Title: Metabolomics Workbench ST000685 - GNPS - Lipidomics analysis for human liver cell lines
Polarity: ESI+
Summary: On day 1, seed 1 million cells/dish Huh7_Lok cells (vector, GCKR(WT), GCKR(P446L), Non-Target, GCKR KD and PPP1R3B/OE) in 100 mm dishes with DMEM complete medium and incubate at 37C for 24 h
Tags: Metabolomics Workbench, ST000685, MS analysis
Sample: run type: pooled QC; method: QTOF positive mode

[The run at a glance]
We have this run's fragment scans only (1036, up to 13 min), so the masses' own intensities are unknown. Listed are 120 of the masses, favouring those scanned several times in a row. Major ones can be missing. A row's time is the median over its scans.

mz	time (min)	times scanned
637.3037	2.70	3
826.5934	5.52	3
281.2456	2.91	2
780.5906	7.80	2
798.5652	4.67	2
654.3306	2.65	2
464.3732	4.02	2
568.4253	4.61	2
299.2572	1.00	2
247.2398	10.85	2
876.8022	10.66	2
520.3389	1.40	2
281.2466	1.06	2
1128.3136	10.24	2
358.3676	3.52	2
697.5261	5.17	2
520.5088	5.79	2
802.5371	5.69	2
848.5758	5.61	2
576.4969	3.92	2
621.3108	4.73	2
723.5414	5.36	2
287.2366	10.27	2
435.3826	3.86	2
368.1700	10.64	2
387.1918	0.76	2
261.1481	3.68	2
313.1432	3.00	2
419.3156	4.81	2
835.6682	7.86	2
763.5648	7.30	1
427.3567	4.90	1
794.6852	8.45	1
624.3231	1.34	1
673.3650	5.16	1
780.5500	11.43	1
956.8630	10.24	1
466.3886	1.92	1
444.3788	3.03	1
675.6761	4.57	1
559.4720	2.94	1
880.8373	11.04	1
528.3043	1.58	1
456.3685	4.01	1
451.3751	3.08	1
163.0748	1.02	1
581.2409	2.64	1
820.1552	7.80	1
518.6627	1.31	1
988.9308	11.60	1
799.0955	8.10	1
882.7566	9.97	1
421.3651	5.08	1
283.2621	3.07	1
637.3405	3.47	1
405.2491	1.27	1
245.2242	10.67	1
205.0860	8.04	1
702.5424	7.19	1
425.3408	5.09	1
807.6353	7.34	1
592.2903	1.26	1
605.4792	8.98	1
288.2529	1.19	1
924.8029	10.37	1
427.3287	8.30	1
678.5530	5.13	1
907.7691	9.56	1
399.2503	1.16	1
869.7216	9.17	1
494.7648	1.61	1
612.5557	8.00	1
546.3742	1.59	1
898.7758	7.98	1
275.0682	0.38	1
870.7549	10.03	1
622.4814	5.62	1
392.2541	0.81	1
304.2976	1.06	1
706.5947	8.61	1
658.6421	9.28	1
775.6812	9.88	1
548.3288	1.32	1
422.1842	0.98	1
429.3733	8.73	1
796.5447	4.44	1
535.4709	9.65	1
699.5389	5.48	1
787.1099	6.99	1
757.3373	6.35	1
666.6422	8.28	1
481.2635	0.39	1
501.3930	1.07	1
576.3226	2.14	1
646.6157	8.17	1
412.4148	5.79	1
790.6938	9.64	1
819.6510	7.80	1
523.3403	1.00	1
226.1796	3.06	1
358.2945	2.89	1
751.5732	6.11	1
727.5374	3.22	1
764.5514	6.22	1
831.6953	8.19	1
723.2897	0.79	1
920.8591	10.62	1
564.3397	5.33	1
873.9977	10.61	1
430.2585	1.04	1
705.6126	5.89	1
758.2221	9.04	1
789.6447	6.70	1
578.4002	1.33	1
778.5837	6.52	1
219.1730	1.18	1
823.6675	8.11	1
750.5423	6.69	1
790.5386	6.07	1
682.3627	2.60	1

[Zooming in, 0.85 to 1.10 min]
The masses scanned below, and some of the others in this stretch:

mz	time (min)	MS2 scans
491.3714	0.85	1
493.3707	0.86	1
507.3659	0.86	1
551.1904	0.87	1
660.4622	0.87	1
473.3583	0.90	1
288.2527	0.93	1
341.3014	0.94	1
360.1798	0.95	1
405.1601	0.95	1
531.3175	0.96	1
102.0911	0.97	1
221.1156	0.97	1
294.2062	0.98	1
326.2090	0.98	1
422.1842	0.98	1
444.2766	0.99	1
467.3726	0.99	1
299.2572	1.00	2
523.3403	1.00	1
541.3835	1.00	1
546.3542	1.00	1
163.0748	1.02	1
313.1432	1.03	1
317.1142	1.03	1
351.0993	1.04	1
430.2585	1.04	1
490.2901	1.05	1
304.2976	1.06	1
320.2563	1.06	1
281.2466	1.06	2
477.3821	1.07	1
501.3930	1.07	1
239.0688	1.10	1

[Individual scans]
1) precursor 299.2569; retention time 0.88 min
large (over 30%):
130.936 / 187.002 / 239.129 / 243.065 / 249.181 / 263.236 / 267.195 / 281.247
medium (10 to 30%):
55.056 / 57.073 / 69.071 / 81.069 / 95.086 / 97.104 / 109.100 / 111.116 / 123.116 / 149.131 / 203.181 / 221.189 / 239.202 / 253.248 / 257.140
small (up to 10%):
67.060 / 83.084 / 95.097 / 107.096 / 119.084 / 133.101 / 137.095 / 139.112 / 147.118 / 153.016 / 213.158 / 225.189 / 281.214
Losses from the precursor: 2 H2O to 263.236. Small ions: 139.112 C9H15O+, 111.116 C8H15+, 95.086 C7H11+, 83.084 C6H11+, 81.069 C6H9+.

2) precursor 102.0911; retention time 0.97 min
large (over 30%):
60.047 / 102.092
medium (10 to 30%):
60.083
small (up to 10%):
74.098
Tentative composition C5H12NO+. Much of the strong signal is not assigned to this ion.

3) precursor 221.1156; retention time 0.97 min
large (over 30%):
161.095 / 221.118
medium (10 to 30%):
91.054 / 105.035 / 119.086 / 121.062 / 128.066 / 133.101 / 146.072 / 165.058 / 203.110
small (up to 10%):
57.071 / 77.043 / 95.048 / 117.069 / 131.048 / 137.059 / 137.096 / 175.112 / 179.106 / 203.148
C13H17O3+; most likely C13H16O3 as [M+H]+. No structure assigned. Estimated probability 0.76.
Assigned peaks: 91.054 C7H7+; 95.048 C6H7O+; 117.069 C9H9+; 119.086 C9H11+; 131.048 C9H7O+ loss of C4H10O2; 133.101 C10H13+ loss of C3H4O3; 137.059 C8H9O2+ loss of C5H8O; 137.096 C9H13O+ loss of C4H4O2; 146.072 C10H10O+•; 161.095 C11H13O+ loss of C2H4O2; 175.112 C12H15O+ loss of CH2O2; 179.106 C11H15O2+ loss of C2H2O; 221.118 precursor

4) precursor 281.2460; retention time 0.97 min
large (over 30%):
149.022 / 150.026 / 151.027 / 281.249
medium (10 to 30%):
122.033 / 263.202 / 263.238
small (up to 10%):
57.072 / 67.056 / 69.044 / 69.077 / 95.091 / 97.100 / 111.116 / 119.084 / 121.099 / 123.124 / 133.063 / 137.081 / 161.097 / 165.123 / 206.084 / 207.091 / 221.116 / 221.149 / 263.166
Small ions: 97.100 C7H13+, 69.044 C3H5N2+.

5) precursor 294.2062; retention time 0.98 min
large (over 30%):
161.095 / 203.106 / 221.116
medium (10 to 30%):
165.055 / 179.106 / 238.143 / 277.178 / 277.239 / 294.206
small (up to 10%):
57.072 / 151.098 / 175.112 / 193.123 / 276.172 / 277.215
Ion formula C17H28NO3+; adduct and structure open. Estimated probability 1.00.
Assigned peaks: 161.095 C11H13O+; 165.055 C9H9O3+; 175.112 C12H15O+; 179.106 C11H15O2+; 193.123 C12H17O2+; 221.116 C13H17O3+ loss of C4H11N; 238.143 C13H20NO3+ loss of C4H8; 277.178 C17H25O3+ loss of NH3; 294.206 precursor

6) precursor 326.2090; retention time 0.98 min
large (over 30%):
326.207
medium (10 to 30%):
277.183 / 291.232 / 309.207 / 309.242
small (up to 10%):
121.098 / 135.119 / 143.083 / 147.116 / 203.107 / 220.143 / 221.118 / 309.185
Tentative composition C16H33KNO3+. Another ion of the same compound would help confirm this.

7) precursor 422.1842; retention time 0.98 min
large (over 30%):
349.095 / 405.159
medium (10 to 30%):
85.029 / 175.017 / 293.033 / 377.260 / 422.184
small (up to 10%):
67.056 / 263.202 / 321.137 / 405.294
Ranked ion formulas (unconfirmed): C18H32NO8S+, score 0.67; C27H24N3O2+, score 0.25. The first would be C18H28O8S as [M+NH4]+. Assuming C18H32NO8S+: peaks explained: 405.159 C18H29O8S+, 349.095 C14H21O8S+, 321.137 C14H25O6S+, 293.033 C10H13O8S+, 85.029 C4H5O2+.

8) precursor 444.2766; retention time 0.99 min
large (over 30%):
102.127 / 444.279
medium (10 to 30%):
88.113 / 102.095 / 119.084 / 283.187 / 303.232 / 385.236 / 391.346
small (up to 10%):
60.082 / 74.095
Small ions: 102.127 C6H16N+, 88.113 C5H14N+.

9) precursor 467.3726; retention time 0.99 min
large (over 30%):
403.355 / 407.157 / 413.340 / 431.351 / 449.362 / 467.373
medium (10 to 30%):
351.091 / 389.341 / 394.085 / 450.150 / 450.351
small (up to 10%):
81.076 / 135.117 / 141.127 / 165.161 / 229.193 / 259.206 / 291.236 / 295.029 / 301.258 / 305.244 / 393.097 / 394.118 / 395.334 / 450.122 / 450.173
Tentative composition C28H51O5+. This scan alone may not settle the call. Estimated probability 0.79.
Assigned peaks: 135.117 C10H15+; 141.127 C9H17O+; 389.341 C26H45O2+ loss of C2H6O3; 403.355 C27H47O2+ loss of CH2O2 + H2O; 413.340 C28H45O2+ loss of 3 H2O; 431.351 C28H47O3+ loss of 2 H2O; 449.362 C28H49O4+ loss of H2O; 467.373 precursor

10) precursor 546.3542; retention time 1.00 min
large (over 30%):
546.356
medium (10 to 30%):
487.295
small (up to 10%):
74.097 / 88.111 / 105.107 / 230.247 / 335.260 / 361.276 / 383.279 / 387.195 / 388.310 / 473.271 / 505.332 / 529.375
Small ions: 88.111 C5H14N+, 74.097 C4H12N+.

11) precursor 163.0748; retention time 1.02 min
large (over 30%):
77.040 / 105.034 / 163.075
Tentative composition C10H11O2+. Possibly formed in the source. Estimated probability 0.87.
Assigned peaks: 105.034 C7H5O+ loss of C3H6O; 163.075 precursor

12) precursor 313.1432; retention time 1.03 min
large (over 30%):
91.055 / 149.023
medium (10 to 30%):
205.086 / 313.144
Likely Benzyl butyl phthalate, CCCCOC(=O)c1ccccc1C(=O)OCc1ccccc1 or a close isomer (C19H20O4, [M+H]+). Estimated probability 0.81.
Assigned peaks: 91.055 C7H7+; 149.023 C8H5O3+; 205.086 C12H13O3+; 313.144 precursor
Chance of each structure for C19H20O4 [M+H]+: Benzyl butyl phthalate, CCCCOC(=O)c1ccccc1C(=O)OCc1ccccc1: 0.45; not listed: 0.55

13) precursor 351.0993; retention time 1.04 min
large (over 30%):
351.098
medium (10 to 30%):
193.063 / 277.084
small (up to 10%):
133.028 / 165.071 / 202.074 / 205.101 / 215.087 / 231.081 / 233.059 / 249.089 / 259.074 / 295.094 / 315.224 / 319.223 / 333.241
Appears at about the same time as scan 12, and the two masses fit one molecule, C19H20O4, as [M+H]+ there and [M+K]+ here. That would make the ion C19H20KO4+.

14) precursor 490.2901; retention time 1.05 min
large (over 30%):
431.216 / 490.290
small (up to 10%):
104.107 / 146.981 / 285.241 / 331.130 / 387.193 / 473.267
Tentatively the lipid LPC 14:0 (C22H46NO7P, [M+Na]+). Estimated probability 0.52.
Assigned peaks: 104.107 C5H14NO+; 146.981 C2H5NaO4P+; 285.241 C17H33O3+; 431.216 C19H37NaO7P+ loss of C3H9N; 490.290 precursor

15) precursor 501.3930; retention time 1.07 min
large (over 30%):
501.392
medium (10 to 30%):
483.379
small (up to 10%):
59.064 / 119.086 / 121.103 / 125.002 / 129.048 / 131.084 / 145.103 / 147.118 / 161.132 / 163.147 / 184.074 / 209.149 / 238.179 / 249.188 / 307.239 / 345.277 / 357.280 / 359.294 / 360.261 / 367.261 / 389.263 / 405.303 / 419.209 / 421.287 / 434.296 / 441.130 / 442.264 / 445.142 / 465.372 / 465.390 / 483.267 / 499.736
Losses from the precursor: 2 H2O to 465.372. Small ions: 161.132 C12H17+, 131.084 C10H11+.

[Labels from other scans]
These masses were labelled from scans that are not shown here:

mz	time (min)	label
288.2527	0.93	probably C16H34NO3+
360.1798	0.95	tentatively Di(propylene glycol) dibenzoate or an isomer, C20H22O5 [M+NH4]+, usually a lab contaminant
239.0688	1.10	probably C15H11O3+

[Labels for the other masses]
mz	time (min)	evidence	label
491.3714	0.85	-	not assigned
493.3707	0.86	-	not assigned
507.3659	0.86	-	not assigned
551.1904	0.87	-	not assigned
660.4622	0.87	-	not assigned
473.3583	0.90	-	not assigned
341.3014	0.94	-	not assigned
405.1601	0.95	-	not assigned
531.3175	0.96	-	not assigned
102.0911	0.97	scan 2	tentatively C5H12NO+ (the spectrum may be mixed)
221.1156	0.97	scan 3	probably C13H16O3 [M+H]+
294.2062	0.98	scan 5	C17H28NO3+
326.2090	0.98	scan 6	tentatively C16H33KNO3+
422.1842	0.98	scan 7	not assigned
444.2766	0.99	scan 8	not assigned
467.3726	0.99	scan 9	tentatively C28H51O5+
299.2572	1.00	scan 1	not assigned
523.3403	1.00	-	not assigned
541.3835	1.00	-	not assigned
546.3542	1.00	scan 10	not assigned
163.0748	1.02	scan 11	tentatively C10H11O2+
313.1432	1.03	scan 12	likely Benzyl butyl phthalate or an isomer, C19H20O4 [M+H]+, usually a lab contaminant
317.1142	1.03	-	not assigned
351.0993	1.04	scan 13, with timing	probably [M+K]+ of the molecule that gives 313.1432 (likely Benzyl butyl phthalate or an isomer), usually a lab contaminant
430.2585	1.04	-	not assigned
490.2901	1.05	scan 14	tentatively LPC 14:0, C22H46NO7P [M+Na]+
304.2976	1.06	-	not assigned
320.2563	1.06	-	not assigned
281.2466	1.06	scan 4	not assigned
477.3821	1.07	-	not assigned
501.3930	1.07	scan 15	not assigned

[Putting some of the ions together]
- At 1.03 min, 2 masses probably come from one molecule, likely Benzyl butyl phthalate or an isomer (C19H20O4), usually a lab contaminant: 313.1432 [M+H]+ and 351.0993 [M+K]+.